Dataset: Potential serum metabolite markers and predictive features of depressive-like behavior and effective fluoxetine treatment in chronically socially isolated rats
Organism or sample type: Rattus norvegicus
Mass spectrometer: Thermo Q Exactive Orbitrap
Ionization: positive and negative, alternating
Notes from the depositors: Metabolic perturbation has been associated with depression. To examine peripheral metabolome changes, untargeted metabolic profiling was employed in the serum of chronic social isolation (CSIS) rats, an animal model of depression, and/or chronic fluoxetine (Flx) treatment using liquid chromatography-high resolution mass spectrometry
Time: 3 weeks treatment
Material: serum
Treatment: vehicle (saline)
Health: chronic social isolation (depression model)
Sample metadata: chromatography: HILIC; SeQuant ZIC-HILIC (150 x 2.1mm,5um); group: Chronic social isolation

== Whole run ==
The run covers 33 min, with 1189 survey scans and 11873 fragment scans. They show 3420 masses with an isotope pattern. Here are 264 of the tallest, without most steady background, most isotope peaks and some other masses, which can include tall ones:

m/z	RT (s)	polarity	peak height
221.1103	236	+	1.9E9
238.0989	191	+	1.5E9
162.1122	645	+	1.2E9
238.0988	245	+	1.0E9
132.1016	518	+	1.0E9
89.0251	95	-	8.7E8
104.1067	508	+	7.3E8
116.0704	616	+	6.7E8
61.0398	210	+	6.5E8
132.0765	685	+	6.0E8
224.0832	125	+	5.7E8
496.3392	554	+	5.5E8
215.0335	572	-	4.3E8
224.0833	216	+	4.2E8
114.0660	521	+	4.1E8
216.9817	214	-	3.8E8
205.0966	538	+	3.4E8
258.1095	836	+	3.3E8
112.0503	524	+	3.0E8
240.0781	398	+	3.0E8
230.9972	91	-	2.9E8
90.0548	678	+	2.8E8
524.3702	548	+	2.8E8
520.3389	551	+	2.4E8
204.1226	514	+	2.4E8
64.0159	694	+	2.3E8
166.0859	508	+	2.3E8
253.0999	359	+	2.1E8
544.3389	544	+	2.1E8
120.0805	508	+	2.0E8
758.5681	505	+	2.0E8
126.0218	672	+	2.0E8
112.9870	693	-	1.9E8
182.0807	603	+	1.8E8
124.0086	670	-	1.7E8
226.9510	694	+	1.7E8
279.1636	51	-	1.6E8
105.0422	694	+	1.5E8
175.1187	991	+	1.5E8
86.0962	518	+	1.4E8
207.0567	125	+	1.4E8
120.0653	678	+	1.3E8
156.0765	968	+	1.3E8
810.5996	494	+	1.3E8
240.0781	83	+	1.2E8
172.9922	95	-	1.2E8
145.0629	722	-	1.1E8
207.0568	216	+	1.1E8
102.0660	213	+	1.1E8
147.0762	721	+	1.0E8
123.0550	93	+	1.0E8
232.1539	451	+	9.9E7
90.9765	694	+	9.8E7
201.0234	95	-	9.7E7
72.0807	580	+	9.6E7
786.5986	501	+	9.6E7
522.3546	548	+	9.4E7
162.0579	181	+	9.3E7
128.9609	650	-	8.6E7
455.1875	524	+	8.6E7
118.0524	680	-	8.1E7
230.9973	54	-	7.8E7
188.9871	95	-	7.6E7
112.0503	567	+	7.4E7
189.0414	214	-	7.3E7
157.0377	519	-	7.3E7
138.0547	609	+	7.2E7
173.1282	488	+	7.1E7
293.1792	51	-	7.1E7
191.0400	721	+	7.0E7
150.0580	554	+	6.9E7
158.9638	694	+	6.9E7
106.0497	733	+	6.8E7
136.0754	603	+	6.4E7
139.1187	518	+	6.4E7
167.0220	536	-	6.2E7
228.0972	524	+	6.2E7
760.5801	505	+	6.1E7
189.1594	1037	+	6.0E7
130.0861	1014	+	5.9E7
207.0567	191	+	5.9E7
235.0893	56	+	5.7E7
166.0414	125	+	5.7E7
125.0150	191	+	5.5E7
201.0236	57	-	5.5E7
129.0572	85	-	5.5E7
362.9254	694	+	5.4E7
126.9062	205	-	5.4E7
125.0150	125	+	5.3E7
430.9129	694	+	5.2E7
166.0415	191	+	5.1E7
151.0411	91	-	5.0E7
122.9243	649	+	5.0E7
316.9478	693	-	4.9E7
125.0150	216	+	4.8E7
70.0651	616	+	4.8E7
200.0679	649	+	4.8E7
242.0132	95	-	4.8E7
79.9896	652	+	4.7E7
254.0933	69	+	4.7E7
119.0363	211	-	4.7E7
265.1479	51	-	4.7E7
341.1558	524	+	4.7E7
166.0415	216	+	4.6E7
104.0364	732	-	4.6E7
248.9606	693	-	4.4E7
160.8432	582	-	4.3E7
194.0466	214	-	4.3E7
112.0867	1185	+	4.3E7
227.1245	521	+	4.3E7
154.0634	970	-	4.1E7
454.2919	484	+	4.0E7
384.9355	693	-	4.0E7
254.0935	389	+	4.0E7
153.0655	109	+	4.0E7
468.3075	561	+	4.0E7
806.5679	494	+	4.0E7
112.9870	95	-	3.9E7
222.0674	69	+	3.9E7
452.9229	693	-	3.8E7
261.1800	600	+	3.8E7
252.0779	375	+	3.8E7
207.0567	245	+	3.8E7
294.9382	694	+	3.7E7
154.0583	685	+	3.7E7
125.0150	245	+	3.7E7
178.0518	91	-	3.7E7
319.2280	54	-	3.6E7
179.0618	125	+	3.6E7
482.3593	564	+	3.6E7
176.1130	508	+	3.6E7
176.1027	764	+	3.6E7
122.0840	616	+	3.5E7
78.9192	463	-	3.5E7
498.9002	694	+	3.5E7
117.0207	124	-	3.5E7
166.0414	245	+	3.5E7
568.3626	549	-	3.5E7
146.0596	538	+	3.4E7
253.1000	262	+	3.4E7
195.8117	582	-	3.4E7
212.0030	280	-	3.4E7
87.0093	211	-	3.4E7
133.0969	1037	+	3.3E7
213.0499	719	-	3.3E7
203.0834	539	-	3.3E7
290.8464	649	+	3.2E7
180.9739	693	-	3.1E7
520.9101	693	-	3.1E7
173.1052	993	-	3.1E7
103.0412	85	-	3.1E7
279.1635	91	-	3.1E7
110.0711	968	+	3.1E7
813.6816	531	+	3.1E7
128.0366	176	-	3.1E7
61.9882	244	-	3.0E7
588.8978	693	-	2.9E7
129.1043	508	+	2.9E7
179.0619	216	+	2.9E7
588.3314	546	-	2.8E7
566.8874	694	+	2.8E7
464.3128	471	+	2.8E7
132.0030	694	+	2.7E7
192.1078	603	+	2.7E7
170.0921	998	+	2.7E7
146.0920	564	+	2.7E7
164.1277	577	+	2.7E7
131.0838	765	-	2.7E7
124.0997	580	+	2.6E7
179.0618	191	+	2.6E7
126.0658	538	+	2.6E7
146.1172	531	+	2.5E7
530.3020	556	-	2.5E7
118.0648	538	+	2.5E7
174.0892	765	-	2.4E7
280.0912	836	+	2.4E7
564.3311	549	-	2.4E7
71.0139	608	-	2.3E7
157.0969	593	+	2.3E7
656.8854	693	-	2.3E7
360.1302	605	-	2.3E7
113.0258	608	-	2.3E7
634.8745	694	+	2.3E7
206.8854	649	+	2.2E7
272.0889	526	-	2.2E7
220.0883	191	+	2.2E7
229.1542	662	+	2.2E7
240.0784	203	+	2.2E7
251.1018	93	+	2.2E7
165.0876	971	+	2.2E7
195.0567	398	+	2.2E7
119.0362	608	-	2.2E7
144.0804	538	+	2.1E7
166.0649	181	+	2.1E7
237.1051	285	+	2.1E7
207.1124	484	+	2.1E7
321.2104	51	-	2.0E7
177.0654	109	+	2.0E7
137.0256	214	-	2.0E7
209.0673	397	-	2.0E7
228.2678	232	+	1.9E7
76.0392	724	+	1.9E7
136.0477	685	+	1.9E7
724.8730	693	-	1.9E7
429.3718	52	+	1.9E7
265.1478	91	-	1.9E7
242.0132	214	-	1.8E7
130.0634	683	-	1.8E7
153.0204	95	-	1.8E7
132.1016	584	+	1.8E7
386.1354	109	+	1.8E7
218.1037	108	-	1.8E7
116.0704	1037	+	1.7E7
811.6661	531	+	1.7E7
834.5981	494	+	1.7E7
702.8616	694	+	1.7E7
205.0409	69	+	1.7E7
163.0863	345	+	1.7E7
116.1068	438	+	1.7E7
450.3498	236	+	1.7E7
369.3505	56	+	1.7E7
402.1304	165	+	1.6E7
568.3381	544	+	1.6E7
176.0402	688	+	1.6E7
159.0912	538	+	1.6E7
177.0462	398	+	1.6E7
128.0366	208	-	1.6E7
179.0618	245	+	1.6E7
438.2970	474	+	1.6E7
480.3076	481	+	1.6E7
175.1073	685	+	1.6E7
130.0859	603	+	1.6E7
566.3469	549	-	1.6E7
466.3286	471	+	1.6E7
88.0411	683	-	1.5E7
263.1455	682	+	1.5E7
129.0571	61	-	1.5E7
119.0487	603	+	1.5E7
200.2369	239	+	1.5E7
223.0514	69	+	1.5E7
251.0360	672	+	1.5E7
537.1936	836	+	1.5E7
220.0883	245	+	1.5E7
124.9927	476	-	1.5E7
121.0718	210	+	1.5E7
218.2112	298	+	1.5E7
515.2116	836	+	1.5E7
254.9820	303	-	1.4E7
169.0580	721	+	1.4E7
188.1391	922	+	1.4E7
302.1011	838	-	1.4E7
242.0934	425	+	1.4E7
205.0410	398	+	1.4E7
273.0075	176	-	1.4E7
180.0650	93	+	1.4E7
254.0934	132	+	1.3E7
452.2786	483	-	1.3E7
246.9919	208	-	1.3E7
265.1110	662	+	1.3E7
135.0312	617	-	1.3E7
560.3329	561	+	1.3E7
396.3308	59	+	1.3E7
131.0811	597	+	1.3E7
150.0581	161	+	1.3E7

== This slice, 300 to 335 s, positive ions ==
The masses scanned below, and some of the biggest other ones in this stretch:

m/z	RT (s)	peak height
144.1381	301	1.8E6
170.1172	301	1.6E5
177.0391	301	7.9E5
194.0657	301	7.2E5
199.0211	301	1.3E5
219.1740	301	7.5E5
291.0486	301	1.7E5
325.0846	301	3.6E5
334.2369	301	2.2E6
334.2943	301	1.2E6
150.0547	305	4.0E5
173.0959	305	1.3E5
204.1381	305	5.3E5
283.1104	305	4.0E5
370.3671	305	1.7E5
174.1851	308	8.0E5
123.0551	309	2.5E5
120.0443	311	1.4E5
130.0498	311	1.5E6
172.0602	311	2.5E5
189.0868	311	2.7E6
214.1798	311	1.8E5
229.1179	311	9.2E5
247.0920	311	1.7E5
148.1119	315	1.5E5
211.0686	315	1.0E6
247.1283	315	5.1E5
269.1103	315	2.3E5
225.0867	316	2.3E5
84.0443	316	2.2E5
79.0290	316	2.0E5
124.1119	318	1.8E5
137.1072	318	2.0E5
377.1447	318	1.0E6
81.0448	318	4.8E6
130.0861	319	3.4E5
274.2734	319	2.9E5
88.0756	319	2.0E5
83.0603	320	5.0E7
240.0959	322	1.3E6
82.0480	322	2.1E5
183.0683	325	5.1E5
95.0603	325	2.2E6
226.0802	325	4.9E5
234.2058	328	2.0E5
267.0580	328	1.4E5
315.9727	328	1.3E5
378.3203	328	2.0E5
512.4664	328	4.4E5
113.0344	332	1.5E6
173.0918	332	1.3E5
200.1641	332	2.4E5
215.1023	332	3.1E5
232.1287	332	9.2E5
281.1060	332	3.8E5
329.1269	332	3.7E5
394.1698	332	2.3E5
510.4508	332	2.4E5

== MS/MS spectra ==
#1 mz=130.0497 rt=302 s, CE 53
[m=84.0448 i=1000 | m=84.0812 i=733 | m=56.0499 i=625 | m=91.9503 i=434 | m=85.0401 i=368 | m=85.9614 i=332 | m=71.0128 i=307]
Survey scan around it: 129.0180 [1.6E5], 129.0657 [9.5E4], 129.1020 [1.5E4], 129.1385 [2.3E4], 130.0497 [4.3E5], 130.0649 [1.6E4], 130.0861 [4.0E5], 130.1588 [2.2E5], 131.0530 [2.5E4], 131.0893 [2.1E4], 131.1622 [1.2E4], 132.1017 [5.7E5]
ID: Likely formula C5H7NO3 ([M+H]+, ion C5H8NO3+). Confidence 0.95. Likely class: Carboxylic acids and derivatives.
Assigned peaks:
56.0499 C3H6N+ (loss of C2H2O3)
71.0128 C3H3O2+ (loss of C2H5NO)
84.0448 C4H6NO+ (loss of CH2O2)
Possible structures for C5H7NO3 [M+H]+ (probability):
Pyroglutamic acid, O=C1CCC(C(=O)O)N1 (0.28)
4-Oxoproline, O=C1CNC(C(=O)O)C1 (0.05)
something else (0.67)

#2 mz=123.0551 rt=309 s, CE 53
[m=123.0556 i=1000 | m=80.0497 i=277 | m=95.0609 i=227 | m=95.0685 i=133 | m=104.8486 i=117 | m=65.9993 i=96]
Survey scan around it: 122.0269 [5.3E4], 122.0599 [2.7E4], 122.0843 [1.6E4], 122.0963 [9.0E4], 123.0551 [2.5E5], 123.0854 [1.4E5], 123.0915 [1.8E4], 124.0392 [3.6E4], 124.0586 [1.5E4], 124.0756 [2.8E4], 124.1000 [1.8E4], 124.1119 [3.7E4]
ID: Tentatively Isonicotinamide, NC(=O)c1ccncc1 or a related isomer (C6H6N2O, [M+H]+). Confidence 0.52.
Assigned peaks:
80.0497 C5H6N+ (loss of HNCO)
95.0609 C5H7N2+ (loss of CO)
123.0556 precursor
Possible structures for C6H6N2O [M+H]+ (probability):
Isonicotinamide, NC(=O)c1ccncc1 (0.47)
3-methylidene-1H-1,4-diazepin-2-one, C=C1N=CC=CNC1=O (0.07)
Nicotinamide, NC(=O)c1cccnc1 (0.04)
something else (0.42)

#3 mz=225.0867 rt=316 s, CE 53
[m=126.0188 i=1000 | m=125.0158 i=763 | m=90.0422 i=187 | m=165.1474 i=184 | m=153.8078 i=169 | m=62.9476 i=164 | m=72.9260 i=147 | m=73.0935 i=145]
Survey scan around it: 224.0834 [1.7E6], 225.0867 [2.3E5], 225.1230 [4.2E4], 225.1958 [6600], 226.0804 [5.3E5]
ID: Best ion formula, uncertain: C10H13N2O4+. A better scan would help confirm this. Some main peaks are unassigned, so the spectrum may be mixed.

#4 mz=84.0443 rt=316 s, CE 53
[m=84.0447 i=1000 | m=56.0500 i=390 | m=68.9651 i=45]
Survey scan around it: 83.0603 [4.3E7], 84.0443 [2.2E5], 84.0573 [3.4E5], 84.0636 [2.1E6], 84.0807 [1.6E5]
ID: Likely formula C4H5NO ([M+H]+, ion C4H6NO+). A better scan would help confirm this. Confidence 0.75. The spectrum may be mixed.
Assigned peaks:
56.0500 C3H6N+ (loss of CO)
84.0447 precursor

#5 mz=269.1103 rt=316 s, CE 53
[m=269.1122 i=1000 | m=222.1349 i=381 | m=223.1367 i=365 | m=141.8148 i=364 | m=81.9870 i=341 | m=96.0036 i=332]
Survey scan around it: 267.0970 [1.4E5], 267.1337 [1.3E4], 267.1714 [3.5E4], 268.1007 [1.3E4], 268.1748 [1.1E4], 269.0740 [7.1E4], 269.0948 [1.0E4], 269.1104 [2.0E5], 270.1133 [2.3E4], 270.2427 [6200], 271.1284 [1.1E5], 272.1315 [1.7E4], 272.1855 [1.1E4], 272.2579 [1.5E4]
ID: Ion formula C10H18N2NaO5+; adduct and structure open. Another ion of the same compound would help confirm this. Some main peaks are unassigned, so the spectrum may be mixed.

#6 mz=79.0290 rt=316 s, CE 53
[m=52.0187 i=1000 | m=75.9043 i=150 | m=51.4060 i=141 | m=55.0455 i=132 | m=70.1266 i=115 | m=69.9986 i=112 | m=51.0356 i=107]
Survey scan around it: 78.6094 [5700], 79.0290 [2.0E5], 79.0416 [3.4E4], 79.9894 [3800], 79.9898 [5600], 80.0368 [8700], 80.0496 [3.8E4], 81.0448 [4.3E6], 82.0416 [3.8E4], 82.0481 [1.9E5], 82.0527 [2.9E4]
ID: Likely formula C4H2N2 ([M+H]+, ion C4H3N2+). A better scan would help confirm this. Confidence 0.80.
Assigned peaks:
52.0187 C3H2N+ (loss of HCN)
Possible structures for C4H2N2 [M+H]+ (probability):
fumaronitrile, N#CC=CC#N (0.37)
something else (0.63)

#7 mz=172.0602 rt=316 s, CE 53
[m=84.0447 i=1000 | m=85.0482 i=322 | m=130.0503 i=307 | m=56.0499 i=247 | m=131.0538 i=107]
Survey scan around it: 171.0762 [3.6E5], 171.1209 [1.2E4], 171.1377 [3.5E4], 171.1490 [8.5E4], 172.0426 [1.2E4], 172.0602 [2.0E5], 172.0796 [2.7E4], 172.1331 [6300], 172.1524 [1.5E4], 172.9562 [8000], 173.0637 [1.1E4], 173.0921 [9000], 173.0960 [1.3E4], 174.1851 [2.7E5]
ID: Likely formula C7H9NO4 ([M+H]+, ion C7H10NO4+). Confidence 0.79. Likely class: Carboxylic acids and derivatives.
Assigned peaks:
56.0499 C3H6N+ (loss of C4H4O4)
84.0447 C4H6NO+ (loss of C3H4O3)
130.0503 C5H8NO3+ (loss of C2H2O)
Possible structures for C7H9NO4 [M+H]+ (probability):
1-acetyl-5-oxopyrrolidine-2-carboxylic acid, CC(=O)N1C(=O)CCC1C(=O)O (0.14)
acetyl 5-oxopyrrolidine-2-carboxylate, CC(=O)OC(=O)C1CCC(=O)N1 (0.04)
something else (0.82)

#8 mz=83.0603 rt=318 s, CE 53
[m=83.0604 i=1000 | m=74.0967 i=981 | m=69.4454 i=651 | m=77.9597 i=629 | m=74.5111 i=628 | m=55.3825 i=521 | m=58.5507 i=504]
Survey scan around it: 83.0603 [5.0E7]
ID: Ion formula C4H7N2+; adduct and structure open. A better scan would help confirm this. Some main peaks are unassigned, so the spectrum may be mixed.

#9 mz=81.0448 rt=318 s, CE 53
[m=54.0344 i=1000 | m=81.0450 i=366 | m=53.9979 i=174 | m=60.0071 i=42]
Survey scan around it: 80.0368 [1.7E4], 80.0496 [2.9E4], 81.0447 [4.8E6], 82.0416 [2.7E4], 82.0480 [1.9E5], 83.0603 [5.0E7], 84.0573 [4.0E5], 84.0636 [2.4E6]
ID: Best ion formula, uncertain: C4H5N2+. Confidence 0.52.
Assigned peaks:
54.0344 C3H4N+ (loss of HCN)
81.0450 precursor
Possible structures for C4H4N2 [M+H]+ (probability):
Pyrimidine, c1cncnc1 (0.37)
Pyrazine, c1cnccn1 (0.04)
something else (0.59)

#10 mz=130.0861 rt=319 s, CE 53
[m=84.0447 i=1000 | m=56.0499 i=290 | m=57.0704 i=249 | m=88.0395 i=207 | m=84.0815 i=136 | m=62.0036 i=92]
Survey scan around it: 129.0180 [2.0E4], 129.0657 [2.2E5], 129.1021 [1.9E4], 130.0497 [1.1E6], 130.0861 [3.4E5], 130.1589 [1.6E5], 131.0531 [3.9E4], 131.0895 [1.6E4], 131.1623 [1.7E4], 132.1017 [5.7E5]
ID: Tentatively Pipecolic acid, O=C(O)C1CCCCN1 (C6H11NO2, [M+H]+). Confidence 0.62. Likely class: Carboxylic acids and derivatives. The spectrum may be mixed.
Assigned peaks:
56.0499 C3H6N+ (loss of C3H6O2)
57.0704 C4H9+ (loss of C2H3NO2)
84.0447 C4H6NO+ (loss of C2H6O)
84.0815 C5H10N+ (loss of CH2O2)
88.0395 C3H6NO2+ (loss of C3H6)
Possible structures for C6H11NO2 [M+H]+ (probability):
Pipecolic acid, O=C(O)C1CCCCN1 (0.62)
something else (0.38)

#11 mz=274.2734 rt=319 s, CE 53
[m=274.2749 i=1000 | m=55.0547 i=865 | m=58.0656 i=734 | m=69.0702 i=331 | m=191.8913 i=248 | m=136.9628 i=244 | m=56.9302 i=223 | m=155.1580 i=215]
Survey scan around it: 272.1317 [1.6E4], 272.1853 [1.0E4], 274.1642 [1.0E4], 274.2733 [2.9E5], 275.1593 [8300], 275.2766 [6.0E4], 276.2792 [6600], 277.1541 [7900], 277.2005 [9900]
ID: Best ion formula, uncertain: C16H36NO2+. Confidence 0.68.
Assigned peaks:
55.0547 C4H7+
58.0656 C3H8N+
69.0702 C5H9+
274.2749 precursor

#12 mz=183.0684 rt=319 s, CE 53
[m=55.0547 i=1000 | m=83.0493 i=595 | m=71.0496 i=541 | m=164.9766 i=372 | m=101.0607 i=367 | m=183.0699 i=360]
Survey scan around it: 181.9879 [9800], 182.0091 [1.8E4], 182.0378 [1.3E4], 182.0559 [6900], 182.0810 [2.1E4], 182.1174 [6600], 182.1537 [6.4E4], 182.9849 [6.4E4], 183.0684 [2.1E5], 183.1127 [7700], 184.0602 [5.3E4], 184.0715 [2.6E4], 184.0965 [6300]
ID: Best ion formula, uncertain: C6H15O4S+. Confidence 0.74.
Assigned peaks:
55.0547 C4H7+
71.0496 C4H7O+
83.0493 C5H7O+
101.0607 C5H9O2+
183.0699 precursor

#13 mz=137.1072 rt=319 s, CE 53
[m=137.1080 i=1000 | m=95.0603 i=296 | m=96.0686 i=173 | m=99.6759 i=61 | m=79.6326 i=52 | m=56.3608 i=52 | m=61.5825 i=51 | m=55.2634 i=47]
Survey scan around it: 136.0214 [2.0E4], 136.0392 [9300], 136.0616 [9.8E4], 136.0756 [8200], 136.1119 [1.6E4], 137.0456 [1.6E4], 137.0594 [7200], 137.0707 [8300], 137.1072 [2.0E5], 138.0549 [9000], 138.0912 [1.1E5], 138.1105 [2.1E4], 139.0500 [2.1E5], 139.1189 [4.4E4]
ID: Likely formula C8H12N2 ([M+H]+, ion C8H13N2+). Confidence 0.83.
Assigned peaks:
95.0603 C5H7N2+ (loss of C3H6)
137.1080 precursor

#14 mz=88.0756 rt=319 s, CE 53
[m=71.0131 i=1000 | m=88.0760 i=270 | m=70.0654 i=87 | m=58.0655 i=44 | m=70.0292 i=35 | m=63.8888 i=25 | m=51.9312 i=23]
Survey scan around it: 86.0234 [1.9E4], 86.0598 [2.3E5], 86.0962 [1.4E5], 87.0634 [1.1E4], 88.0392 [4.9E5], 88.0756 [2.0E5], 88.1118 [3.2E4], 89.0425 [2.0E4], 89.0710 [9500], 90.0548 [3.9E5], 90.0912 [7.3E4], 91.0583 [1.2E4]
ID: Ion formula C4H10NO+; adduct and structure open. A better scan would help confirm this. Some main peaks are unassigned, so the spectrum may be mixed. The spectrum may be mixed.

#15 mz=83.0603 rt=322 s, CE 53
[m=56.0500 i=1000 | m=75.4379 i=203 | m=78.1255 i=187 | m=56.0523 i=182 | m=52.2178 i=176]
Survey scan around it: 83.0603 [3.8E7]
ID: Ion formula C4H7N2+; adduct and structure open. A better scan would help confirm this. Confidence 0.98.
Assigned peaks:
56.0500 C3H6N+ (loss of HCN)
Possible structures for C4H6N2 [M+H]+ (probability):
Fomepizole, Cc1cn[nH]c1 (0.19)
1-Methylimidazole, Cn1ccnc1 (0.05)
something else (0.76)

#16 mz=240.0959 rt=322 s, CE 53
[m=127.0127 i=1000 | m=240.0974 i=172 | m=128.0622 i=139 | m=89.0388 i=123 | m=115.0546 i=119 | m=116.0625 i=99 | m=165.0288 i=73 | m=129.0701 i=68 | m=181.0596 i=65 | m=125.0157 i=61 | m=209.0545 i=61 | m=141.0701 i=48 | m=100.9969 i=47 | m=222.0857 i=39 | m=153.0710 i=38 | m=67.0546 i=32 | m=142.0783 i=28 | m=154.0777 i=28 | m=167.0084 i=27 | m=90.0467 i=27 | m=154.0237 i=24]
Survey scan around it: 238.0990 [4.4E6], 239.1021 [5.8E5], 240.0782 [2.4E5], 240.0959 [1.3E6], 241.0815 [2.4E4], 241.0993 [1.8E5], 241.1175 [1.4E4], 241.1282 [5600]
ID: Ion formula C13H17ClNO+; adduct and structure open. The selected precursor is its M+2 isotope peak.

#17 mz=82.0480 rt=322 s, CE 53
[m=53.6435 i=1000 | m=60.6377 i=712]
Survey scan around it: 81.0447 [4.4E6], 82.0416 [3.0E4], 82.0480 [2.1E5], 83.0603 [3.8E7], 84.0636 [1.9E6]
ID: Best ion formula, uncertain: C4H5N2+. The selected precursor is its M+1 isotope peak.

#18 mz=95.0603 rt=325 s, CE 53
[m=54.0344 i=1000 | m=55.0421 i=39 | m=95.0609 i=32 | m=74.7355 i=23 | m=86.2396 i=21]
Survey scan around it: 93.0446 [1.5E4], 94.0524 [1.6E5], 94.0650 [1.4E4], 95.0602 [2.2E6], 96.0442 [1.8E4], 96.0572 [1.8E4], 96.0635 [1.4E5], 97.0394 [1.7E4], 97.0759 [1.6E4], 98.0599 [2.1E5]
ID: Ion formula C5H7N2+; adduct and structure open. Confidence 1.00.
Assigned peaks:
54.0344 C3H4N+ (loss of C2H3N)
95.0609 precursor

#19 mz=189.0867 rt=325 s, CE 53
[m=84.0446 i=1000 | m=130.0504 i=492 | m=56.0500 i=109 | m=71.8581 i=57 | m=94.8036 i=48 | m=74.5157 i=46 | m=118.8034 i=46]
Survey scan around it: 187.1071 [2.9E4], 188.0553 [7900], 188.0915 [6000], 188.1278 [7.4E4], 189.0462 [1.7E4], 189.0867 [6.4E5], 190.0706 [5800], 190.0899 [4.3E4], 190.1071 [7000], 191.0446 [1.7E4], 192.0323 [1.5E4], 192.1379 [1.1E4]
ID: Tentatively Aceglutamide, CC(=O)NC(CCC(N)=O)C(=O)O (C7H12N2O4, [M+H]+). Confidence 0.68. Likely class: Carboxylic acids and derivatives.
Assigned peaks:
56.0500 C3H6N+ (loss of C4H7NO4)
84.0446 C4H6NO+ (loss of C3H7NO3)
130.0504 C5H8NO3+ (loss of C2H5NO)
Possible structures for C7H12N2O4 [M+H]+ (probability):
Aceglutamide, CC(=O)NC(CCC(N)=O)C(=O)O (0.68)
something else (0.32)

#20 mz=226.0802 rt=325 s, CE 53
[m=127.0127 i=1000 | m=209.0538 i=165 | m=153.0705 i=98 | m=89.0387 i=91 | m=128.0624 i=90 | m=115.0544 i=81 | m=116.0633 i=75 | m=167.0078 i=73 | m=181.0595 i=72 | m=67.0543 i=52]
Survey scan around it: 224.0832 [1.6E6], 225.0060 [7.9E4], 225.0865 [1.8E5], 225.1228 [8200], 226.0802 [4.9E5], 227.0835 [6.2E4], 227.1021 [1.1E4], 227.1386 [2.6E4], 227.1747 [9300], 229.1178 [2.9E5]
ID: Ion formula C12H15ClNO+; adduct and structure open. The selected precursor is its M+2 isotope peak.

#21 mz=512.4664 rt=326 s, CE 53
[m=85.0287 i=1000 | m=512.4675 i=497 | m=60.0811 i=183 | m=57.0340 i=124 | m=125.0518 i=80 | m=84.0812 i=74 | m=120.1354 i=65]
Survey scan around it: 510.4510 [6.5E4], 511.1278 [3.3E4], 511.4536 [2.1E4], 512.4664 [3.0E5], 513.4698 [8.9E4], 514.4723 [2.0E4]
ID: Ion formula C31H62NO4+; adduct and structure open. Confidence 1.00. Likely class: Fatty Acyls.
Assigned peaks:
57.0340 C3H5O+
60.0811 C3H10N+
84.0812 C5H10N+
85.0287 C4H5O2+
512.4675 precursor

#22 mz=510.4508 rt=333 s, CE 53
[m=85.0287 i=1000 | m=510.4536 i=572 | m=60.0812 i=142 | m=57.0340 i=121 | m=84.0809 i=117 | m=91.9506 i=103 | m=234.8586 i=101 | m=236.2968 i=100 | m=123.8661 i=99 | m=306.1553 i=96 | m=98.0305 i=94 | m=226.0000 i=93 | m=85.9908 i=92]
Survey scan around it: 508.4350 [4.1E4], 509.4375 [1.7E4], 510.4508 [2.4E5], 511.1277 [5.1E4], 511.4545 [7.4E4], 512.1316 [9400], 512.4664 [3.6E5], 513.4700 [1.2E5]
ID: Ion formula C31H60NO4+; adduct and structure open. Confidence 0.97. Likely class: Fatty Acyls. A better scan would help confirm this.
Assigned peaks:
57.0340 C3H5O+
60.0812 C3H10N+
84.0809 C5H10N+
85.0287 C4H5O2+
510.4536 precursor

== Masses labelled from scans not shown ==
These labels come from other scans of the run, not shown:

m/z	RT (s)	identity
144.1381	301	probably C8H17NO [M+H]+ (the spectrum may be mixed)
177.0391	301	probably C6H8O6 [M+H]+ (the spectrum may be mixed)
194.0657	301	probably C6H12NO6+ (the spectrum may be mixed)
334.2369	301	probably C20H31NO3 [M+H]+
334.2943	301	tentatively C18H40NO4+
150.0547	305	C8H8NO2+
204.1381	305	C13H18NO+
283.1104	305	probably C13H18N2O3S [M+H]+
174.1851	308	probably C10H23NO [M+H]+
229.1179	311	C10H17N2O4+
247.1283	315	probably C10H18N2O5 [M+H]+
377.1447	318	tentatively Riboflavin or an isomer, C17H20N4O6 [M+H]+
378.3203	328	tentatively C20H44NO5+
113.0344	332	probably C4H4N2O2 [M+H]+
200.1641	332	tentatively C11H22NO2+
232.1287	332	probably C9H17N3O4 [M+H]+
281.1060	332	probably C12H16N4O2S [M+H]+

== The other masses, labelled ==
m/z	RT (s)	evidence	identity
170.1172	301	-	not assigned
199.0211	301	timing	probably [M+Na]+ of the molecule that gives 177.0391 (C6H8O6)
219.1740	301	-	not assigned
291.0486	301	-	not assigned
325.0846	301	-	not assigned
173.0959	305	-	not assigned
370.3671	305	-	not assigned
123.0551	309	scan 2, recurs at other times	tentatively Isonicotinamide or an isomer, C6H6N2O [M+H]+ (perhaps background, or a peak's tail)
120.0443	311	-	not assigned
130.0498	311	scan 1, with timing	C5H8NO3+, probably an in-source fragment of the molecule that gives 189.0868 (tentatively Aceglutamide)
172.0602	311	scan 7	probably C7H9NO4 [M+H]+
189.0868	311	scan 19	tentatively Aceglutamide, C7H12N2O4 [M+H]+
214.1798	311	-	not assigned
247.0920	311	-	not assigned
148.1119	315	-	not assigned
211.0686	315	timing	probably [M+Na]+ of the molecule that gives 189.0868 (tentatively Aceglutamide)
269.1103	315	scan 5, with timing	probably [M+Na]+ of the molecule that gives 247.1283 (C10H18N2O5)
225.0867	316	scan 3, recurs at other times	tentatively C10H13N2O4+ (the spectrum may be mixed) (perhaps background, or a peak's tail)
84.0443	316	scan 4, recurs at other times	probably C4H5NO [M+H]+ (the spectrum may be mixed) (perhaps background, or a peak's tail)
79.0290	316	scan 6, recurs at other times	probably C4H2N2 [M+H]+ (perhaps background, or a peak's tail)
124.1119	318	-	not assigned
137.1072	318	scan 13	probably C8H12N2 [M+H]+
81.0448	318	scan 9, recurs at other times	tentatively C4H5N2+ (perhaps background, or a peak's tail)
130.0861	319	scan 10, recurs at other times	tentatively Pipecolic acid, C6H11NO2 [M+H]+ (the spectrum may be mixed) (perhaps background, or a peak's tail)
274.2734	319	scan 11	tentatively C16H36NO2+
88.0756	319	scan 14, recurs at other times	probably C4H10NO+ (the spectrum may be mixed) (perhaps background, or a peak's tail)
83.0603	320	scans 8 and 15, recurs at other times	probably C4H7N2+ (the spectrum may be mixed) (perhaps background, or a peak's tail)
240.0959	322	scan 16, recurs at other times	perhaps an isotope peak of C13H17ClNO+ (perhaps background, or a peak's tail)
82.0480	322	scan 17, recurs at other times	perhaps an isotope peak of C4H5N2+ (perhaps background, or a peak's tail)
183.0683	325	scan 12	tentatively C6H15O4S+
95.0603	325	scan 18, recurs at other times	C5H7N2+ (perhaps background, or a peak's tail)
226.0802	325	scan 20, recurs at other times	perhaps an isotope peak of C12H15ClNO+ (perhaps background, or a peak's tail)
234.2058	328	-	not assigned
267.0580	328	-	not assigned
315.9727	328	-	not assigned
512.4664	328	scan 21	C31H62NO4+
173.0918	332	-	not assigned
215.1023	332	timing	probably [M+H-NH3]+ of the molecule that gives 232.1287 (C9H17N3O4)
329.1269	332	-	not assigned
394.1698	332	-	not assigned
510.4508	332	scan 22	probably C31H60NO4+

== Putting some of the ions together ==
- At 301 s, 2 masses probably come from one molecule, C6H8O6: 177.0391 [M+H]+ and 199.0211 [M+Na]+.
- At 311 s, 3 masses probably come from one molecule, tentatively Aceglutamide (C7H12N2O4): 189.0868 [M+H]+, 211.0686 [M+Na]+ and 130.0498 fragment.
- At 315 s, 2 masses probably come from one molecule, C10H18N2O5: 247.1283 [M+H]+ and 269.1103 [M+Na]+.
- At 332 s, 2 masses probably come from one molecule, C9H17N3O4: 232.1287 [M+H]+ and 215.1023 [M+H-NH3]+.